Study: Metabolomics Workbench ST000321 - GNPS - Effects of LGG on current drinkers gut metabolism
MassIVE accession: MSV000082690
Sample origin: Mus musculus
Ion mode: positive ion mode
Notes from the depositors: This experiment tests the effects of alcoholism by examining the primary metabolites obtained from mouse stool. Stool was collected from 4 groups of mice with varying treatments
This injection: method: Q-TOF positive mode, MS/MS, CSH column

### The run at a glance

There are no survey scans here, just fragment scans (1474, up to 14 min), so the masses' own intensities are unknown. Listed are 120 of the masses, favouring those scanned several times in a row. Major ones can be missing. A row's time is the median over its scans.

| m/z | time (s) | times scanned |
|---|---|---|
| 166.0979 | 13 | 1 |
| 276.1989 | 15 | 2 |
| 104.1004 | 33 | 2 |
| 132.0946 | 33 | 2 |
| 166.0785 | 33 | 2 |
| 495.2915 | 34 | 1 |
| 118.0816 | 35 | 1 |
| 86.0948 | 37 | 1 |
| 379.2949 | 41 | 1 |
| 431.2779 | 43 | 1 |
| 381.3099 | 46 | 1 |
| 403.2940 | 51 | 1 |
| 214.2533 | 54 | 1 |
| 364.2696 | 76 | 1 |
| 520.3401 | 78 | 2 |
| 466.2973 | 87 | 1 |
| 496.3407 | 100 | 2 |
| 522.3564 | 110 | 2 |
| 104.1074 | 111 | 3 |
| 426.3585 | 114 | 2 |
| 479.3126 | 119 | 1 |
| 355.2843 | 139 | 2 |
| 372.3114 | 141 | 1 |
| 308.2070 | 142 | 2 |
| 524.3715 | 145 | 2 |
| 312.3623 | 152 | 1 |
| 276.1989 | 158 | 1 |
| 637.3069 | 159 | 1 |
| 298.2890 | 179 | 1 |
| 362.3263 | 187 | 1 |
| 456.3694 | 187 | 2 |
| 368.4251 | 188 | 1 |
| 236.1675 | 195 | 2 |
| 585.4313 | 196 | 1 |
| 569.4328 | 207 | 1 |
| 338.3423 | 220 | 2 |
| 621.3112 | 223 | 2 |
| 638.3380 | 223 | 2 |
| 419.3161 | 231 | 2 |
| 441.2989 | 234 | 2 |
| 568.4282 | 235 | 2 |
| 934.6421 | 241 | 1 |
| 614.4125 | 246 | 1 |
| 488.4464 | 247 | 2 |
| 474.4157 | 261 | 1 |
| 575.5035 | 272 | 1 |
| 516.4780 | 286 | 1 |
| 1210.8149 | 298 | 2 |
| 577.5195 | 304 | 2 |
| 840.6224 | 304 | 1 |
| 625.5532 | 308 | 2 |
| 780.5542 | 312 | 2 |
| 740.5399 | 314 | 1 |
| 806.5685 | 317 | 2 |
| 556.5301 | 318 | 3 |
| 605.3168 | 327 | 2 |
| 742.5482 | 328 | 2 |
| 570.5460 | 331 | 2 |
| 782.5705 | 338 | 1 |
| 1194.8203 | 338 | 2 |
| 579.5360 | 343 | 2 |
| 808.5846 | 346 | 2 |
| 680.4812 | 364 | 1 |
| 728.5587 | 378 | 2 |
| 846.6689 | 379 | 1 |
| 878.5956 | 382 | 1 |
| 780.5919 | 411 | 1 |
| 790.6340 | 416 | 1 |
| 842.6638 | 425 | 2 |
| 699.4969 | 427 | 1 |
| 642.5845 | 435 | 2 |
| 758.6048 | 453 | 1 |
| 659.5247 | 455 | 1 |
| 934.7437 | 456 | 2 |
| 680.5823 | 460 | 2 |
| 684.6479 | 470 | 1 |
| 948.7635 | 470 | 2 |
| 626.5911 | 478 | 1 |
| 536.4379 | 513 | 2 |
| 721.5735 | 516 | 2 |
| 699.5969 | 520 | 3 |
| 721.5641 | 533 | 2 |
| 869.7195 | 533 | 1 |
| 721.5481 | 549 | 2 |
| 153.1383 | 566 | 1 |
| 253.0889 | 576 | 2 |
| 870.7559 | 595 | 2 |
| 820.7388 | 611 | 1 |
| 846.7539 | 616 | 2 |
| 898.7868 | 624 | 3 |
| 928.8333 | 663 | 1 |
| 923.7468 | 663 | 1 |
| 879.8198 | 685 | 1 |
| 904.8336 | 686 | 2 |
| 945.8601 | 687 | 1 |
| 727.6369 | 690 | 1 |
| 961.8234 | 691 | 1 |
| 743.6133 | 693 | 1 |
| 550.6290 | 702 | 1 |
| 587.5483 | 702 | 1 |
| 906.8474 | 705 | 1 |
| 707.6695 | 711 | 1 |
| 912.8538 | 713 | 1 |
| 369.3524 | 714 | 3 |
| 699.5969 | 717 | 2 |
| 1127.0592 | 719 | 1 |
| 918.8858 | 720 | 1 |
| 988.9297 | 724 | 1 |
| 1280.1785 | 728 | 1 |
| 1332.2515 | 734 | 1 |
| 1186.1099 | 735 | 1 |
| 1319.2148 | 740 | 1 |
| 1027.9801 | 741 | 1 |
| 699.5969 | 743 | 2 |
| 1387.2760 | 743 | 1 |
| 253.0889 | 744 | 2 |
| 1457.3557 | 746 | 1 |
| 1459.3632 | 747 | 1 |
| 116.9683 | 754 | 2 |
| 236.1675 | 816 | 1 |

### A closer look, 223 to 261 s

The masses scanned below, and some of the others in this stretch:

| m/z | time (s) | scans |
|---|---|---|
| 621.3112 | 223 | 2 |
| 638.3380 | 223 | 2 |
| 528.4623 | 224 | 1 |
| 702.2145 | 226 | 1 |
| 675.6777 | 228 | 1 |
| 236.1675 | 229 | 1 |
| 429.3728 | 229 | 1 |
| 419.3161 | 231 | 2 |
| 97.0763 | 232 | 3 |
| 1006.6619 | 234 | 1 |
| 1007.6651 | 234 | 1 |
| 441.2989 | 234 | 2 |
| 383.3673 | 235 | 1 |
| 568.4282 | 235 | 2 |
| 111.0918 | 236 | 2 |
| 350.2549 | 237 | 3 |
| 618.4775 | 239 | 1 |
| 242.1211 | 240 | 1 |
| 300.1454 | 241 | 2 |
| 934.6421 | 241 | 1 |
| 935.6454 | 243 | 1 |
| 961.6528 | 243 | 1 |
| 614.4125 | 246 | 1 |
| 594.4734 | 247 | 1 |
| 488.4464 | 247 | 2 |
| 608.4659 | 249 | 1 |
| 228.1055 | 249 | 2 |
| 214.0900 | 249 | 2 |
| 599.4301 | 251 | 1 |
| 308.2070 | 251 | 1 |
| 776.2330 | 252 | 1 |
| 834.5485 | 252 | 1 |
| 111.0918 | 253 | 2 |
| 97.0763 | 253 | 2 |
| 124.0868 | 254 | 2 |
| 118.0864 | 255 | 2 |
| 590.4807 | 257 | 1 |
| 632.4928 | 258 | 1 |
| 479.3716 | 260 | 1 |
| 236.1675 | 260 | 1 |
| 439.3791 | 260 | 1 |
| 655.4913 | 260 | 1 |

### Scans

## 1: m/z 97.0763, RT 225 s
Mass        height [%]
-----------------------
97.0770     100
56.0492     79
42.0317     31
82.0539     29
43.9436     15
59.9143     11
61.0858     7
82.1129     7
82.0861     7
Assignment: Tentative composition C5H9N2+. A better scan would help confirm this.

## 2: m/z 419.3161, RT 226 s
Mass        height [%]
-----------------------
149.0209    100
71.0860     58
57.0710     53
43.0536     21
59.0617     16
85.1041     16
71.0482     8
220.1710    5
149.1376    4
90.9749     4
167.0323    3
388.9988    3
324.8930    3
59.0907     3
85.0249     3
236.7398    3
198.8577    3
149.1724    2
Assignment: Ion formula C26H43O4+; adduct and structure open. A better scan would help confirm this. Much of the strong signal is not assigned to this ion.

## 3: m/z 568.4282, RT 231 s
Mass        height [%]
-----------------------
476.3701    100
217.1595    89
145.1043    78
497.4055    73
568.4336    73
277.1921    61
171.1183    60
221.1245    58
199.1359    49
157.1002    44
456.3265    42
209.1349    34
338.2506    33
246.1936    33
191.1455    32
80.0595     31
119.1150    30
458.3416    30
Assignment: Small ions: 157.1002 C12H13+. No confident formula. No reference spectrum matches.

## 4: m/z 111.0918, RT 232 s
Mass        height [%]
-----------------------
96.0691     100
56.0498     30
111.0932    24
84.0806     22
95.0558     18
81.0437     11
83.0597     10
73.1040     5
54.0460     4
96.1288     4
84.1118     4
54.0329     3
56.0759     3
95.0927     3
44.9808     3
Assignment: Ion formula C6H11N2+; adduct and structure open.

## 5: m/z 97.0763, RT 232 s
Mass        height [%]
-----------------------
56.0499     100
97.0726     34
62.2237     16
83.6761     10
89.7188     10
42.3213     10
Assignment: Ion formula C5H9N2+; adduct and structure open. A better scan would help confirm this. Confidence 0.97.
Peak assignments: 56.0499 C3H6N+ (C2H3N lost)

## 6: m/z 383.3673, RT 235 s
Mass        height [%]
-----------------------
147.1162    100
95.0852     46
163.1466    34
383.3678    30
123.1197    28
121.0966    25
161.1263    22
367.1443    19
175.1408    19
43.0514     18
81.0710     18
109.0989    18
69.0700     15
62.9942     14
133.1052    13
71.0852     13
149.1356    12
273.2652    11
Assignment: Ion formula C28H47+; adduct and structure open.

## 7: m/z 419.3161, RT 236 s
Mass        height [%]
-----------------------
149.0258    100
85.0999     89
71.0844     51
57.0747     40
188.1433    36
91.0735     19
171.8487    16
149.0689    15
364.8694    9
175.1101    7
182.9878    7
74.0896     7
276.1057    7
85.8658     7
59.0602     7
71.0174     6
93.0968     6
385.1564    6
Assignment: Ion formula C26H43O4+; adduct and structure open. A better scan would help confirm this. Much of the strong signal is not assigned to this ion.

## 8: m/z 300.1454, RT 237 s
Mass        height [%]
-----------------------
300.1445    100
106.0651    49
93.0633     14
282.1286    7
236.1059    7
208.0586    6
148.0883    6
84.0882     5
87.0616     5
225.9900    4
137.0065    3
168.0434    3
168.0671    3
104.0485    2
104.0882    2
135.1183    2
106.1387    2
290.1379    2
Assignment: Small ions: 106.0651 C7H8N+, 104.0485 C7H6N+. Formula candidates: C14H22NO6+, score 0.09. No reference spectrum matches.

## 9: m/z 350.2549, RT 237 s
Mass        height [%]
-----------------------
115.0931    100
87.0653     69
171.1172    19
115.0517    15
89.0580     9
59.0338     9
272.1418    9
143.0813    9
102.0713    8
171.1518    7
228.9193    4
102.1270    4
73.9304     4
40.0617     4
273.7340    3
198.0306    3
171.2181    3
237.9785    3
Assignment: Small ions: 143.0813 C6H11N2O2+. No confident formula. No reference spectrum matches.

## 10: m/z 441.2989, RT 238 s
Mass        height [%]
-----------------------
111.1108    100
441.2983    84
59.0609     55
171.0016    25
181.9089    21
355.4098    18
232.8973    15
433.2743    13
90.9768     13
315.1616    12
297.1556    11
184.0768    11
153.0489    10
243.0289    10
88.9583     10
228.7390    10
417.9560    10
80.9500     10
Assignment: Tentative composition C26H42NaO4+. Another ion of the same compound would help confirm this. Much of the strong signal is not assigned to this ion.

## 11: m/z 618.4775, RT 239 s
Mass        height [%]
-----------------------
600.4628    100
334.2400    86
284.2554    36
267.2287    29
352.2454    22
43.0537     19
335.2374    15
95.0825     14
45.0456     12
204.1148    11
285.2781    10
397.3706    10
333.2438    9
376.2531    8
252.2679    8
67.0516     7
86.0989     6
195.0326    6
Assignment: Ion C34H68NO6S+, likely [M+H]+ of C34H67NO6S; structure open. Confidence 0.89. Likely class: Fatty Acyls.
Chance of each structure for C34H67NO6S [M+H]+: CCCCCCC=CCCC(O)C(=O)NC(CS(=O)(=O)O)C(O)CCCCCCCCCCCCCCCCCCC, p=7%; CCCCCCCCCCCC=CCCCCCCCCC(O)C(=O)NC(CS(=O)(=O)O)C(O)CCCCCCCC, p=4%; CCCCCCCCCCCCC=CCCCCCCCCC(O)C(=O)NC(CS(=O)(=O)O)C(O)CCCCCCC, p=3%; CC(C)CCCCCCCC=CCCC(O)CC(=O)NC(CS(=O)(=O)O)C(O)CCCCCCCCCCCC(C)C, p=3%; CCCCCCCCC=CCCCCCCCCC(O)C(=O)NC(CS(=O)(=O)O)C(O)CCCCCCCCCCC, p=3%; other, p=80%
Peak assignments: 600.4628 C34H66NO5S+ (H2O lost); 335.2374 C24H31O+; 334.2400 C17H36NO3S+; 333.2438 C18H37O3S+; 285.2781 C18H37O2+; 252.2679 C17H34N+; 204.1148 C13H16O2+•; 195.0326 C6H11O5S+; 43.0537 C3H7+

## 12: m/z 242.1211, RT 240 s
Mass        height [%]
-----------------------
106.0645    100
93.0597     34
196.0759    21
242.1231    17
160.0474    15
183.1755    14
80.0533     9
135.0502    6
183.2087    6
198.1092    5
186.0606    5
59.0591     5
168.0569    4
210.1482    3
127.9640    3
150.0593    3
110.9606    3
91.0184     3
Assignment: Ion C12H20NO2S+, likely [M+H]+ of C12H19NO2S; structure open. A better scan would help confirm this. Confidence 0.90.
Peak assignments: 242.1231 C12H20NO2S+ precursor; 106.0645 C7H8N+

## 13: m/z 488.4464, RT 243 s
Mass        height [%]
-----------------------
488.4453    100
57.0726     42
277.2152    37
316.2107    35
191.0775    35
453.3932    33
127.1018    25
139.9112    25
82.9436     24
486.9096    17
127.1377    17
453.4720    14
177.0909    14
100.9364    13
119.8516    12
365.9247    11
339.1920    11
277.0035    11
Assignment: Tentative composition C32H58NO2+. A better scan would help confirm this. Much of the strong signal is not assigned to this ion.

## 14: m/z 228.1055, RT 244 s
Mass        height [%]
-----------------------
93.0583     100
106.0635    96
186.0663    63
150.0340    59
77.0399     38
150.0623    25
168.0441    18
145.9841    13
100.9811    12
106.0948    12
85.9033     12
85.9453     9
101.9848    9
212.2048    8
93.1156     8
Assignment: Tentative composition C11H18NO2S+. A better scan would help confirm this. Much of the strong signal is not assigned to this ion.

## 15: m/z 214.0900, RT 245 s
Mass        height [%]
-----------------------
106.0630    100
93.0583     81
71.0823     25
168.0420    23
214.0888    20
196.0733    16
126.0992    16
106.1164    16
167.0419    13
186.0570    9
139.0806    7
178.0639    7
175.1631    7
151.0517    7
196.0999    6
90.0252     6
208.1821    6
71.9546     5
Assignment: Ion formula C10H16NO2S+; adduct and structure open. A better scan would help confirm this. Much of the strong signal is not assigned to this ion.

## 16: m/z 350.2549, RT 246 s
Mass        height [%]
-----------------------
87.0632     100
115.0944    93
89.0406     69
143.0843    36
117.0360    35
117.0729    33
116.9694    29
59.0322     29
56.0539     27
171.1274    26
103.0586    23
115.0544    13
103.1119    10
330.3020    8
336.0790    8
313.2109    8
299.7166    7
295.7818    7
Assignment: Small ions: 115.0544 C9H7+, 103.1119 C6H15O+. No confident formula. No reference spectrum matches.

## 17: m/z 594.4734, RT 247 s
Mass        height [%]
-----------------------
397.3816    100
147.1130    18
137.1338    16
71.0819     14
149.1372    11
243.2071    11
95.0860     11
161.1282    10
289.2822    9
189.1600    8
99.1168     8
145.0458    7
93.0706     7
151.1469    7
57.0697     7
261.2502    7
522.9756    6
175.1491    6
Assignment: Tentatively Daucosterol, CCC(CCC(C)C1CCC2C3CC=C4CC(OC5OC(CO)C(O)C(O)C5O)CCC4(C)C3CCC12C)C(C)C or a related isomer (C35H60O6, [M+NH4]+). Confidence 0.68.
Chance of each structure for C35H60O6 [M+NH4]+: Daucosterol, CCC(CCC(C)C1CCC2C3CC=C4CC(OC5OC(CO)C(O)C(O)C5O)CCC4(C)C3CCC12C)C(C)C, p=26%; CCC(CCC(C)C1CCC2C3CC=C4C(OC5OC(CO)C(O)C(O)C5O)CCCC4(C)C3CCC12C)C(C)C, p=3%; CC(C)C(C)CCCC(C)C1CCC2C3CC=C4CC(OC5OC(CO)C(O)C(O)C5O)CCC4(C)C3CCC12C (in silico), p=3%; other, p=68%
Peak assignments: 397.3816 C29H49+; 151.1469 C11H19+; 99.1168 C7H15+; 95.0860 C7H11+; 93.0706 C7H9+; 57.0697 C4H9+

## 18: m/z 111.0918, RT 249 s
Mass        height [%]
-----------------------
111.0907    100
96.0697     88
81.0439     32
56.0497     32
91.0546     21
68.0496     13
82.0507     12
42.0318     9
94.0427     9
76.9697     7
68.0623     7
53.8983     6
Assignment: Ion formula C6H11N2+; adduct and structure open.

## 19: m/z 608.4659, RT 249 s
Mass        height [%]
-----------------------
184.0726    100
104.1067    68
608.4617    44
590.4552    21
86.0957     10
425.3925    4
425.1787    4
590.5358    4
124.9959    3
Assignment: LPC 24:0, C32H66NO7P, [M+H]+; lysophosphatidylcholine by its class-specific fragments.
Peak assignments: 608.4617 C32H67NO7P+ precursor; 590.4552 C32H65NO6P+ (H2O lost); 184.0726 C5H15NO4P+; 104.1067 C5H14NO+; 86.0957 C5H12N+

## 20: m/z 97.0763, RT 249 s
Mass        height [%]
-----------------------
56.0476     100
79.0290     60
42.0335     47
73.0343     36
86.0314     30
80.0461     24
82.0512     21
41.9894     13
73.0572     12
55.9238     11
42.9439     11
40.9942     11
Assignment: Tentative composition C5H9N2+. Much of the strong signal is not assigned to this ion.

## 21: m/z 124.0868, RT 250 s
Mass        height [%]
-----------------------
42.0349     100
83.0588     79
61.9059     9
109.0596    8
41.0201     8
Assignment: Tentative composition C6H10N3+.

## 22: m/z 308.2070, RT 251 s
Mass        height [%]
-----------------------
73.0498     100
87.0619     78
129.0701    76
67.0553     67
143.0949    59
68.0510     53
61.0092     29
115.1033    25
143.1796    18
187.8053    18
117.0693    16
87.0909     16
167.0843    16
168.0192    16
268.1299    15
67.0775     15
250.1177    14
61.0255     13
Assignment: Small ions: 143.1796 C10H23+, 87.0909 C4H11N2+. No confident formula. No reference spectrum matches.

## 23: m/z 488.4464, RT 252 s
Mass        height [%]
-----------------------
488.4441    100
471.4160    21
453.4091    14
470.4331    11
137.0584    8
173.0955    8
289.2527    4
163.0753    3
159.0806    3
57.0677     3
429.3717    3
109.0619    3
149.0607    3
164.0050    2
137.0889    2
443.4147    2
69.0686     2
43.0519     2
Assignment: Tentative composition C32H58NO2+. Confidence 0.78.
Peak assignments: 488.4441 C32H58NO2+ precursor; 470.4331 C32H56NO+ (H2O lost); 453.4091 C32H53O+ (H2O + NH3 lost); 429.3717 C29H49O2+ (C3H9N lost); 289.2527 C20H33O+; 173.0955 C12H13O+; 163.0753 C10H11O2+; 159.0806 C11H11O+; 137.0584 C8H9O2+

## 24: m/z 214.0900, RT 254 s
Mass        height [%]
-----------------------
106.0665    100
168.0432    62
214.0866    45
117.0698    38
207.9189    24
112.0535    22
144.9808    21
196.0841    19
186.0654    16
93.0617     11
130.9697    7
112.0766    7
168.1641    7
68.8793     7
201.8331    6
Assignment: Ion formula C10H16NO2S+; adduct and structure open. A better scan would help confirm this.

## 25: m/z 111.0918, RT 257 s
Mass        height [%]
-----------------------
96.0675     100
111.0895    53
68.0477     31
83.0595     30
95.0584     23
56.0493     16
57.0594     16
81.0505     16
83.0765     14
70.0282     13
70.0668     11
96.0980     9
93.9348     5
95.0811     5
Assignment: Losses from the precursor: C2H4 to 83.0595, 3 H2O to 57.0594. Small ions: 83.0595 C4H7N2+, 56.0493 C3H6N+. No confident formula. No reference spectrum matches.

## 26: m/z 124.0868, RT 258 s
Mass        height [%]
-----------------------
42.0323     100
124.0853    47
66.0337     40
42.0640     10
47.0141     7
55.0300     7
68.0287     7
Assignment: Ion formula C6H10N3+; adduct and structure open. A better scan would help confirm this. Much of the strong signal is not assigned to this ion.

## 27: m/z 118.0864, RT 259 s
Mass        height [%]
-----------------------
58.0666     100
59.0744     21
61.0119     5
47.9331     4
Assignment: Ion formula C5H12NO2+; adduct and structure open.

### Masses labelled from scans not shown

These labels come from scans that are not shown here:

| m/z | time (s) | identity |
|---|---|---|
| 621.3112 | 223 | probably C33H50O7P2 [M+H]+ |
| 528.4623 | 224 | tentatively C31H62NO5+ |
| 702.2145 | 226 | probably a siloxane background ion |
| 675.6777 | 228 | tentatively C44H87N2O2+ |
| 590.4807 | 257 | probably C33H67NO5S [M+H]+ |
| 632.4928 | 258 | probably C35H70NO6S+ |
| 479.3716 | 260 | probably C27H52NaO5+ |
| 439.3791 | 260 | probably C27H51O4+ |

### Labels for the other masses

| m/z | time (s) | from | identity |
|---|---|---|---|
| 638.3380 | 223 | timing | probably [M+NH4]+ of the molecule that gives 621.3112 (C33H50O7P2) |
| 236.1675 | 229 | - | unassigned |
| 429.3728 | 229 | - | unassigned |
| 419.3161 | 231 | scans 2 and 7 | probably C26H43O4+ (the spectrum may be mixed) |
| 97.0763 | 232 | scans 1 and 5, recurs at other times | tentatively C5H9N2+ (perhaps background, or a peak's tail) |
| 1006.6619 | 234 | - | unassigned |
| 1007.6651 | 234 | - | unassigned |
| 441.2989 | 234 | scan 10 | tentatively C26H42NaO4+ (the spectrum may be mixed) |
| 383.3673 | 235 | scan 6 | probably C28H47+ |
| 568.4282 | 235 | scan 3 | unassigned |
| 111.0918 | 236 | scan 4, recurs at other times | probably C6H11N2+ (perhaps background, or a peak's tail) |
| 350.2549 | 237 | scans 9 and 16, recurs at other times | unassigned (perhaps background, or a peak's tail) |
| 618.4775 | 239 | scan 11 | probably C34H67NO6S [M+H]+ |
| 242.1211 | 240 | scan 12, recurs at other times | probably C12H19NO2S [M+H]+ (perhaps background, or a peak's tail) |
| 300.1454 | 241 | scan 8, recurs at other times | unassigned (perhaps background, or a peak's tail) |
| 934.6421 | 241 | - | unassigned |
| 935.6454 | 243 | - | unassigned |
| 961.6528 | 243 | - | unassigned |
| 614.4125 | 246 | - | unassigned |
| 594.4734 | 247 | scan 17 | tentatively Daucosterol or an isomer, C35H60O6 [M+NH4]+ |
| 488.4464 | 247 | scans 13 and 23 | tentatively C32H58NO2+ (the spectrum may be mixed) |
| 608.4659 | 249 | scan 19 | LPC 24:0, C32H66NO7P [M+H]+ |
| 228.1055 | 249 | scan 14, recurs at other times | tentatively C11H18NO2S+ (the spectrum may be mixed) (perhaps background, or a peak's tail) |
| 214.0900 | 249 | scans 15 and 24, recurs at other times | probably C10H16NO2S+ (the spectrum may be mixed) (perhaps background, or a peak's tail) |
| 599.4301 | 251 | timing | probably [M+Na]+ of the molecule that gives 594.4734 (tentatively Daucosterol or an isomer) |
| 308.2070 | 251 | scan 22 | unassigned |
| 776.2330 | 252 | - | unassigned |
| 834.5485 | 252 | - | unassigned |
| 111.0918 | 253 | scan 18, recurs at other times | probably C6H11N2+ (perhaps background, or a peak's tail) |
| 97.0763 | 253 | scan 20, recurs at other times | tentatively C5H9N2+ (the spectrum may be mixed) (perhaps background, or a peak's tail) |
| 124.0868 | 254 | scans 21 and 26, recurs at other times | tentatively C6H10N3+ (perhaps background, or a peak's tail) |
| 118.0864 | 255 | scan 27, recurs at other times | probably C5H12NO2+ (perhaps background, or a peak's tail) |
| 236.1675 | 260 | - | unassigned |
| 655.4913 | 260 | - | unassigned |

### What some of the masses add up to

- At 223 s, 2 masses probably come from one molecule, C33H50O7P2: 621.3112 [M+H]+ and 638.3380 [M+NH4]+.
- At 247 s, 2 masses probably come from one molecule, tentatively Daucosterol or an isomer (C35H60O6): 594.4734 [M+NH4]+ and 599.4301 [M+Na]+.